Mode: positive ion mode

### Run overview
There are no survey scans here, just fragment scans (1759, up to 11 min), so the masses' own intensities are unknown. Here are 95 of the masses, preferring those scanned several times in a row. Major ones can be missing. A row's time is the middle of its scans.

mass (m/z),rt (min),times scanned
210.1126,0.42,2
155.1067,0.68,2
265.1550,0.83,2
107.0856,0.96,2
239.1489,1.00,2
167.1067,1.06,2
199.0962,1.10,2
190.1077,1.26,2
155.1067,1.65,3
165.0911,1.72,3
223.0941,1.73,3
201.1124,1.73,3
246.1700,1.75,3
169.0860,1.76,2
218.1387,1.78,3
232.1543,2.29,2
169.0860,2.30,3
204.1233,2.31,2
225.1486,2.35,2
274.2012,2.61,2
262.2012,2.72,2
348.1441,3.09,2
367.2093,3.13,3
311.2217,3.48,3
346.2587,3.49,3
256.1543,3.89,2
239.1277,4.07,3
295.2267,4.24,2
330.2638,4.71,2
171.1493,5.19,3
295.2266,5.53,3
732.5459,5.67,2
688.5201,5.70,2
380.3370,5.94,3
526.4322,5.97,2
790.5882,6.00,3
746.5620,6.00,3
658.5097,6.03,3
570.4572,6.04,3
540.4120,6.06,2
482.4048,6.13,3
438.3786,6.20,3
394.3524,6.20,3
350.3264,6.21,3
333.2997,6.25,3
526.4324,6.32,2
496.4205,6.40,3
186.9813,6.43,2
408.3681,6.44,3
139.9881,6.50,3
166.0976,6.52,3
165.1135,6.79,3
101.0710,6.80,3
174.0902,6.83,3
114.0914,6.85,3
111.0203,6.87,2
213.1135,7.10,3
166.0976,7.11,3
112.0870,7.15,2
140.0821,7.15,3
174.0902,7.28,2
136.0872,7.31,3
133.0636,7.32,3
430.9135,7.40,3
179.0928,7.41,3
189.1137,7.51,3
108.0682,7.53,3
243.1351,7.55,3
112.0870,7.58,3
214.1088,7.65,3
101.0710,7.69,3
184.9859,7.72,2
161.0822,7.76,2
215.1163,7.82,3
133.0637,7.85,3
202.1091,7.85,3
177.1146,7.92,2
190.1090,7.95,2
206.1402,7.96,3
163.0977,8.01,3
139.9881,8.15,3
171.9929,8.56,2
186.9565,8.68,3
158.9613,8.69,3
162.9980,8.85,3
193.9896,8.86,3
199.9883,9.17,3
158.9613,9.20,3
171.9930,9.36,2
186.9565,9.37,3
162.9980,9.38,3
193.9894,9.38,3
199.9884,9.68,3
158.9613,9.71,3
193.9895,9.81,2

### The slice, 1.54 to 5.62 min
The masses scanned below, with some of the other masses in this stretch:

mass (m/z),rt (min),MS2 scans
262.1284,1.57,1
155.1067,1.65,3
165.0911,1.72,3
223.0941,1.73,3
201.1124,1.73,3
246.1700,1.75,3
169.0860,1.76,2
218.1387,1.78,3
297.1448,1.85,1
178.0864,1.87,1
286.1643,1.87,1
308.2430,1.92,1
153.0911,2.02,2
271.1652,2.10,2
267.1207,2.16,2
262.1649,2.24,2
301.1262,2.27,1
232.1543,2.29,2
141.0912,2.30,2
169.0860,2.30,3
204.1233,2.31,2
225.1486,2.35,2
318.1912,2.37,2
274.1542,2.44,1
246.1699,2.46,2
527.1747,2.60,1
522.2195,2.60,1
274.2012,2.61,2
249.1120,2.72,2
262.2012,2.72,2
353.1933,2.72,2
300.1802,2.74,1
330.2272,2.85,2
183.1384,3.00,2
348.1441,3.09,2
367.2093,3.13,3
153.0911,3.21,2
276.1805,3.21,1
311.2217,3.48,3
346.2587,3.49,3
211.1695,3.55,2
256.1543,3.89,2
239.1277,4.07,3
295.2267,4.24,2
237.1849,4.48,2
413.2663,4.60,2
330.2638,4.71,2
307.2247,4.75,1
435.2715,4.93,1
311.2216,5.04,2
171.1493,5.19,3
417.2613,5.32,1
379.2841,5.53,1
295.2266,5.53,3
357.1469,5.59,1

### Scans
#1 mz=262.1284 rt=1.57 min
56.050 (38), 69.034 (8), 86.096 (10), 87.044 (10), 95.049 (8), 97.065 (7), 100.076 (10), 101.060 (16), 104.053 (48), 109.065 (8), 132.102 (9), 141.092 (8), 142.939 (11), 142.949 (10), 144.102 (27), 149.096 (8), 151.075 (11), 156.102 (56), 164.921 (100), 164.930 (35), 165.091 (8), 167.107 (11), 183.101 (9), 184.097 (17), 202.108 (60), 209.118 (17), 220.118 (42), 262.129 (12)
The ion is C11H20NO6+. Class: Carboxylic acids and derivatives.
Peaks:
  262.129: C11H20NO6+ (precursor)
  220.118: C9H18NO5+ loss of C2H2O
  202.108: C9H16NO4+ loss of C2H4O2
  184.097: C9H14NO3+ loss of C2H6O3
  183.101: C10H15O3+ loss of CH5NO3
  167.107: C10H15O2+ loss of CH5NO4
  165.091: C10H13O2+
  156.102: C8H14NO2+
  151.075: C9H11O2+
  149.096: C10H13O+
  144.102: C7H14NO2+
  141.092: C8H13O2+
  132.102: C6H14NO2+
  109.065: C7H9O+
  101.060: C5H9O2+
  100.076: C5H10NO+
  97.065: C6H9O+
  95.049: C6H7O+
  87.044: C4H7O2+
  86.096: C5H12N+
  69.034: C4H5O+
  56.050: C3H6N+

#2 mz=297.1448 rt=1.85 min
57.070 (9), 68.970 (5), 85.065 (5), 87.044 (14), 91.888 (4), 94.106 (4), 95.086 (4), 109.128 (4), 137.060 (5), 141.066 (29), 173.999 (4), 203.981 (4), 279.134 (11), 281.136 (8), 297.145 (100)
The ion is C14H21N2O5+. This scan alone may not settle the call.
Peaks:
  297.145: C14H21N2O5+ (precursor)
  279.134: C14H19N2O4+ loss of H2O
  141.066: C6H9N2O2+
  137.060: C8H9O2+
  95.086: C7H11+
  87.044: C4H7O2+
  85.065: C5H9O+
  57.070: C4H9+

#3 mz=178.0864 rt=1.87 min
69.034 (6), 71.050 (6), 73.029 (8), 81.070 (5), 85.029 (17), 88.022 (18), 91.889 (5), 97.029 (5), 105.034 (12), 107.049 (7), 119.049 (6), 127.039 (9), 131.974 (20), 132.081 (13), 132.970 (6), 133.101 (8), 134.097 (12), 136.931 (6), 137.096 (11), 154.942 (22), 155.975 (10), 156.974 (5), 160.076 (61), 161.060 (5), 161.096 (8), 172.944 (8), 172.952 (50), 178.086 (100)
Best ion formula, uncertain: C10H12NO2+.

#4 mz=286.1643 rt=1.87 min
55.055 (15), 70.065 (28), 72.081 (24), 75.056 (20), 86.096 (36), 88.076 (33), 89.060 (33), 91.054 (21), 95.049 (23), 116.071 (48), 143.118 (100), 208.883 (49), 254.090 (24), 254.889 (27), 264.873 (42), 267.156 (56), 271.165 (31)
Best ion formula, uncertain: C14H24NO5+. This spectrum alone may not be enough to confirm it.

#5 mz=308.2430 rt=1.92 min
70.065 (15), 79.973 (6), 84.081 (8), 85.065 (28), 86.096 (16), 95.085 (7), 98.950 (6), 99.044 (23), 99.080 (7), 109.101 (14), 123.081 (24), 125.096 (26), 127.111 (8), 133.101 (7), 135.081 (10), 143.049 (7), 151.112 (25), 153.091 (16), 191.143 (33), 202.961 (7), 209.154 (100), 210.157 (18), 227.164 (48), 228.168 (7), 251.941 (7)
Ion C15H34NO5+, likely [M+NH4]+ of C15H30O5; structure open.
Peaks:
  227.164: C13H23O3+
  209.154: C13H21O2+
  191.143: C13H19O+
  153.091: C9H13O2+
  151.112: C10H15O+
  135.081: C9H11O+
  133.101: C10H13+
  127.111: C8H15O+
  125.096: C8H13O+
  123.081: C8H11O+
  109.101: C8H13+
  99.080: C6H11O+
  99.044: C5H7O2+
  95.085: C7H11+
  85.065: C5H9O+

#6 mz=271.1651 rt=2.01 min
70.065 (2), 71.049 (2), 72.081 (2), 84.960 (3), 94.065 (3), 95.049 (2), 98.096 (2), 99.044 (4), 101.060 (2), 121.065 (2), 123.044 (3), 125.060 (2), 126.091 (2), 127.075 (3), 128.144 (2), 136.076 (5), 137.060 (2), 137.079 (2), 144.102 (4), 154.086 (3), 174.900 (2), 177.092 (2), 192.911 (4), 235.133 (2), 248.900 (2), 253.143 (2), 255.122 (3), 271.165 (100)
Best ion formula, uncertain: C13H23N2O4+. This scan alone may not settle the call.
Peaks:
  271.165: C13H23N2O4+ (precursor)
  177.092: C11H13O2+
  154.086: C8H12NO2+
  144.102: C7H14NO2+
  137.060: C8H9O2+
  136.076: C8H10NO+
  128.144: C8H18N+
  127.075: C7H11O2+
  126.091: C7H12NO+
  125.060: C7H9O2+
  123.044: C7H7O2+
  121.065: C8H9O+
  101.060: C5H9O2+
  99.044: C5H7O2+
  98.096: C6H12N+
  95.049: C6H7O+
  94.065: C6H8N+
  72.081: C4H10N+
  71.049: C4H7O+
  70.065: C4H8N+

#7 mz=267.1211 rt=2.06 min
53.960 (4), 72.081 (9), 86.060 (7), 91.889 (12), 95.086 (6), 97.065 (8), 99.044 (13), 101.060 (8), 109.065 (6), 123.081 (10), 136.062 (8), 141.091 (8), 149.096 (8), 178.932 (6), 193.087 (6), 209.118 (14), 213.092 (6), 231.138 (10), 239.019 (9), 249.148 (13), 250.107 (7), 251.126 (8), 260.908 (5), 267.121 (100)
Best ion formula, uncertain: C12H20NaO5+. This scan alone may not settle the call.

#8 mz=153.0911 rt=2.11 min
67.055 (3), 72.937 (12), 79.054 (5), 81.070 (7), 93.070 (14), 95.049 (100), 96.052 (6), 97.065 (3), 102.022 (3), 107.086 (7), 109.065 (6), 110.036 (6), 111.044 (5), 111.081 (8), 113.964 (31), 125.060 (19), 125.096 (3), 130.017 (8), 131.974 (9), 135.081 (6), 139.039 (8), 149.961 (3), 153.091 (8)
Ion C9H13O2+, likely [M+H]+ of C9H12O2; structure open.
Peaks:
  153.091: C9H13O2+ (precursor)
  135.081: C9H11O+ loss of H2O
  125.060: C7H9O2+ loss of C2H4
  111.081: C7H11O+ loss of C2H2O
  111.044: C6H7O2+ loss of C3H6
  109.065: C7H9O+ loss of C2H4O
  107.086: C8H11+ loss of CH2O2
  95.049: C6H7O+ loss of C3H6O
  93.070: C7H9+ loss of C2H4O2
  81.070: C6H9+ loss of C3H4O2
  79.054: C6H7+ loss of C3H6O2

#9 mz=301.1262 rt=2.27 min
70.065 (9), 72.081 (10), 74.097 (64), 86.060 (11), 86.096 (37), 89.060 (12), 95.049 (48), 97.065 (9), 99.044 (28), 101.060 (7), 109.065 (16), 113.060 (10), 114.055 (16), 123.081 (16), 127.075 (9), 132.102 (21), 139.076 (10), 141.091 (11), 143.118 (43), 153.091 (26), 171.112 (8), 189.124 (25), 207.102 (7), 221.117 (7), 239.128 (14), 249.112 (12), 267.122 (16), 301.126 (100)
By mass alone: 171.112 C8H15N2O2+, 143.118 C7H15N2O+, 141.091 C8H13O2+, 139.076 C8H11O2+, 132.102 C6H14NO2+, 127.075 C7H11O2+, 123.081 C8H11O+, 114.055 C5H8NO2+, 113.060 C6H9O2+, 109.065 C7H9O+, 101.060 C5H9O2+, 99.044 C5H7O2+, 97.065 C6H9O+, 95.049 C6H7O+, 89.060 C4H9O2+, 86.096 C5H12N+, 86.060 C4H8NO+, 74.097 C4H12N+, 72.081 C4H10N+, 70.065 C4H8N+. No formula scored well. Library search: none.

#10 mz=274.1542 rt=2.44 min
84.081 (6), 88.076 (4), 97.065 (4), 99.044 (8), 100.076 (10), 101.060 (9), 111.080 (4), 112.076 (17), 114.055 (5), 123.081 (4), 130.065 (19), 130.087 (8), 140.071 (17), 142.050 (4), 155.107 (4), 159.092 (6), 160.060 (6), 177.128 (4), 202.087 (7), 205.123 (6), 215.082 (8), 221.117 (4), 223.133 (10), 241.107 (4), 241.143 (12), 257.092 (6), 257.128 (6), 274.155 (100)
Best ion formula, uncertain: C15H20N3O2+.
Peaks:
  274.155: C15H20N3O2+ (precursor)
  257.128: C15H17N2O2+ loss of NH3
  215.082: C12H11N2O2+ loss of C3H9N
  205.123: C13H17O2+ loss of C2H3N3
  202.087: C12H12NO2+ loss of C3H8N2
  177.128: C12H17O+ loss of C3H3N3O
  159.092: C10H11N2+
  155.107: C9H15O2+
  140.071: C7H10NO2+
  130.087: C6H12NO2+
  130.065: C9H8N+
  123.081: C8H11O+
  114.055: C5H8NO2+
  112.076: C6H10NO+
  111.080: C7H11O+
  101.060: C5H9O2+
  100.076: C5H10NO+
  99.044: C5H7O2+
  97.065: C6H9O+
  88.076: C4H10NO+
  84.081: C5H10N+

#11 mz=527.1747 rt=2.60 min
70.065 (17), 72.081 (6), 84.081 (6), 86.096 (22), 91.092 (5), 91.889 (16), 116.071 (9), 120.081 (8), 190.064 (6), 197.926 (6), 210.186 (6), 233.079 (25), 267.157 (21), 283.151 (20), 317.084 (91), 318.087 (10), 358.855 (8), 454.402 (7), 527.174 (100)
By mass alone: 120.081 C8H10N+, 116.071 C5H10NO2+, 86.096 C5H12N+, 84.081 C5H10N+, 72.081 C4H10N+, 70.065 C4H8N+. No formula scored well. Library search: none.

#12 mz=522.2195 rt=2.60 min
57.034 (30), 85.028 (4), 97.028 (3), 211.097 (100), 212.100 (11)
Ion C22H36NO13+, likely [M+NH4]+ of C22H32O13; structure open.
Peaks:
  211.097: C11H15O4+
  85.028: C4H5O2+
  57.034: C3H5O+

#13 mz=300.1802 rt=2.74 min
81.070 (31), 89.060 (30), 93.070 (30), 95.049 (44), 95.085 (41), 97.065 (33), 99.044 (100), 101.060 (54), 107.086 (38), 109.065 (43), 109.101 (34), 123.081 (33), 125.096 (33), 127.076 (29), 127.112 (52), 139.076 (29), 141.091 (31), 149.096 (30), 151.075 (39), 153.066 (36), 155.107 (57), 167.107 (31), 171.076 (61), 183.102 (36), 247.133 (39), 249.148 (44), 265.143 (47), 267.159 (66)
Best ion formula, uncertain: C15H26NO5+.
Peaks:
  265.143: C15H21O4+ loss of H2O + NH3
  247.133: C15H19O3+ loss of 2 H2O + NH3
  183.102: C10H15O3+
  167.107: C10H15O2+
  155.107: C9H15O2+
  151.075: C9H11O2+
  149.096: C10H13O+
  141.091: C8H13O2+
  139.076: C8H11O2+
  127.112: C8H15O+
  127.076: C7H11O2+
  125.096: C8H13O+
  123.081: C8H11O+
  109.101: C8H13+
  109.065: C7H9O+
  107.086: C8H11+
  101.060: C5H9O2+
  99.044: C5H7O2+
  97.065: C6H9O+
  95.085: C7H11+
  95.049: C6H7O+
  93.070: C7H9+
  89.060: C4H9O2+
  81.070: C6H9+

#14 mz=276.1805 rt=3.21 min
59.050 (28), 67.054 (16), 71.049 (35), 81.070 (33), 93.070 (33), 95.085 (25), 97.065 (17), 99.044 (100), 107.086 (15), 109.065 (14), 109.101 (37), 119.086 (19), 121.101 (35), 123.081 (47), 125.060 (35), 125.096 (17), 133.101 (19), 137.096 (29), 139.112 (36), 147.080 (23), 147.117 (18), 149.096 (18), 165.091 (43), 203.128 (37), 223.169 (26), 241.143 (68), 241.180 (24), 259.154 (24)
The ion is C13H26NO5+.
Peaks:
  259.154: C13H23O5+ loss of NH3
  241.143: C13H21O4+ loss of H2O + NH3
  203.128: C10H19O4+ loss of C3H7NO
  165.091: C10H13O2+
  149.096: C10H13O+
  147.117: C11H15+
  147.080: C10H11O+
  139.112: C9H15O+
  137.096: C9H13O+
  133.101: C10H13+
  125.096: C8H13O+
  125.060: C7H9O2+
  123.081: C8H11O+
  121.101: C9H13+
  119.086: C9H11+
  109.101: C8H13+
  109.065: C7H9O+
  107.086: C8H11+
  99.044: C5H7O2+
  97.065: C6H9O+
  95.085: C7H11+
  93.070: C7H9+
  81.070: C6H9+
  71.049: C4H7O+
  67.054: C5H7+
  59.050: C3H7O+

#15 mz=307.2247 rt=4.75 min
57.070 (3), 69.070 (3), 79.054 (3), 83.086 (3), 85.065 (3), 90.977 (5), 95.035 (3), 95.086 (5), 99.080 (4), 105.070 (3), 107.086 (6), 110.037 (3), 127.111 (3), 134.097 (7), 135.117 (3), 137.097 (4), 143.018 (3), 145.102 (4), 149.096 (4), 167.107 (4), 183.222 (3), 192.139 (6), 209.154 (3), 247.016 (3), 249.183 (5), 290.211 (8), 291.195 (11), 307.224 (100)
By mass alone: 127.111 C8H15O+, 107.086 C8H11+, 105.070 C8H9+, 99.080 C6H11O+, 95.086 C7H11+, 95.035 C3H3N4+, 85.065 C5H9O+, 83.086 C6H11+, 79.054 C6H7+, 69.070 C5H9+, 57.070 C4H9+. No formula scored well. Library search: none.

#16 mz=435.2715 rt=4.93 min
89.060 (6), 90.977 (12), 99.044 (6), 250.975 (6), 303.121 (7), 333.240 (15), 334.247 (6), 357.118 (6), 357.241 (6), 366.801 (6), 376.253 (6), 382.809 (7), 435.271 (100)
Best ion formula, uncertain: C23H40NaO6+. This scan alone may not settle the call.

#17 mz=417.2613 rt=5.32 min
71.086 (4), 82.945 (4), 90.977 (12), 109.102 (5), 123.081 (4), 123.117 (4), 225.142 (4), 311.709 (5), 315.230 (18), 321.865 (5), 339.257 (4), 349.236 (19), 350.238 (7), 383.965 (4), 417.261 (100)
Best ion formula, uncertain: C23H38NaO5+.
Peaks:
  417.261: C23H38NaO5+ (precursor)
  349.236: C19H34NaO4+ loss of C4H4O
  315.230: C19H32NaO2+
  123.117: C9H15+
  123.081: C8H11O+
  109.102: C8H13+
  71.086: C5H11+

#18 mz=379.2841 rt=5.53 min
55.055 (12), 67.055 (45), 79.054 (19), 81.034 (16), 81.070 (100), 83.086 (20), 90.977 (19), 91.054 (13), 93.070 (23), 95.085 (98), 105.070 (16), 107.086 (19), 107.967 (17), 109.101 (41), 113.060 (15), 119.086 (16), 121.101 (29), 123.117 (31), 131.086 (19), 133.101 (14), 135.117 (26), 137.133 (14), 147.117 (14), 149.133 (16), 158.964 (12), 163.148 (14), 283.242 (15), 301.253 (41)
Best ion formula, uncertain: C23H39O4+.
Peaks:
  301.253: C21H33O+ loss of C2H6O3
  283.242: C21H31+
  163.148: C12H19+
  149.133: C11H17+
  147.117: C11H15+
  137.133: C10H17+
  135.117: C10H15+
  133.101: C10H13+
  131.086: C10H11+
  123.117: C9H15+
  121.101: C9H13+
  119.086: C9H11+
  113.060: C6H9O2+
  109.101: C8H13+
  107.086: C8H11+
  105.070: C8H9+
  95.085: C7H11+
  93.070: C7H9+
  91.054: C7H7+
  83.086: C6H11+
  81.070: C6H9+
  81.034: C5H5O+
  79.054: C6H7+
  67.055: C5H7+
  55.055: C4H7+

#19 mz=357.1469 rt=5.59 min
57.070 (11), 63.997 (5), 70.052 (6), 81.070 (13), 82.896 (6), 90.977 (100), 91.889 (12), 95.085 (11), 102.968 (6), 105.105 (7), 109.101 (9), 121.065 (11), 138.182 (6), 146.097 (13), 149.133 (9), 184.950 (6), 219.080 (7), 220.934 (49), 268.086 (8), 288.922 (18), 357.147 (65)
By mass alone: 149.133 C11H17+, 146.097 C10H12N+, 121.065 C8H9O+, 109.101 C8H13+, 95.085 C7H11+, 81.070 C6H9+, 57.070 C4H9+. No formula scored well. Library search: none.

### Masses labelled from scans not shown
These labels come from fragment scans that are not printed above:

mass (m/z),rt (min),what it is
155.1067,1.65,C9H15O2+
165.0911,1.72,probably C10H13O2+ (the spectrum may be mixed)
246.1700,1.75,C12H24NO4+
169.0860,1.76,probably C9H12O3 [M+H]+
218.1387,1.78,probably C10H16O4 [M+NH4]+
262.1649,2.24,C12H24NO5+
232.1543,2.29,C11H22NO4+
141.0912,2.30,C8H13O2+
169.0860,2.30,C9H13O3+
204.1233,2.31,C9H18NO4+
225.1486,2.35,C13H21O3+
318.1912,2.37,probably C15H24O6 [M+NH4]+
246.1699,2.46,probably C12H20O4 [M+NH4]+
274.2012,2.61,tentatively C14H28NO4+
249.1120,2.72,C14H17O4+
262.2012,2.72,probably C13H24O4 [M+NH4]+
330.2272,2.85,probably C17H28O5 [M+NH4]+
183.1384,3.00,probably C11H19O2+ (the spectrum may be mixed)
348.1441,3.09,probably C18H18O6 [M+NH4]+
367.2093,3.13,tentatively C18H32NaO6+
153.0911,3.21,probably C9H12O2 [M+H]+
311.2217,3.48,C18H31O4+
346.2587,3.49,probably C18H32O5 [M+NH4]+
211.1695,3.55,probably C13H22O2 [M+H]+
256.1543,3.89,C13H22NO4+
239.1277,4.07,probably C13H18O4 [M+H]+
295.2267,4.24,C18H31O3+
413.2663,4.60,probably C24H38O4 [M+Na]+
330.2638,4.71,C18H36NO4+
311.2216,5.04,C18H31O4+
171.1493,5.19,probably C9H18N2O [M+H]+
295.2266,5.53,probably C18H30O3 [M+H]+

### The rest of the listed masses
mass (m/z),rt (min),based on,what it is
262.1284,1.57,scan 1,C11H20NO6+
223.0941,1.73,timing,probably [M+Na]+ of the molecule that gives 218.1387 (C10H16O4)
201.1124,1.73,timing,probably [M+H]+ of the molecule that gives 218.1387 (C10H16O4)
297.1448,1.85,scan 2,probably C14H21N2O5+
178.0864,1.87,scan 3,tentatively C10H12NO2+
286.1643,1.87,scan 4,tentatively C14H24NO5+
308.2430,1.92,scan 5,probably C15H30O5 [M+NH4]+
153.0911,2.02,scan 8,probably C9H12O2 [M+H]+
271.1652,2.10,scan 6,tentatively C13H23N2O4+
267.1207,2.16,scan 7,tentatively C12H20NaO5+
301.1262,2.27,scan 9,unassigned
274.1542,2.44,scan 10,tentatively C15H20N3O2+
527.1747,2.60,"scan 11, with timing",probably [M+Na]+ of the molecule that gives 522.2195 (C22H32O13)
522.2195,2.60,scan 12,probably C22H32O13 [M+NH4]+
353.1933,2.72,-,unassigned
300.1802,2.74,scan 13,tentatively C15H26NO5+
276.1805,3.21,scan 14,C13H26NO5+
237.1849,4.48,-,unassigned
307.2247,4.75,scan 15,unassigned
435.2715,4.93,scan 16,tentatively C23H40NaO6+
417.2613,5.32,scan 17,tentatively C23H38NaO5+
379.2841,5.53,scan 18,tentatively C23H39O4+
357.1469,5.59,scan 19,unassigned

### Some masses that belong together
- At 1.78 min, 3 masses probably come from one molecule, C10H16O4: 218.1387 [M+NH4]+, 201.1124 [M+H]+ and 223.0941 [M+Na]+.
- At 2.60 min, 2 masses probably come from one molecule, C22H32O13: 522.2195 [M+NH4]+ and 527.1747 [M+Na]+.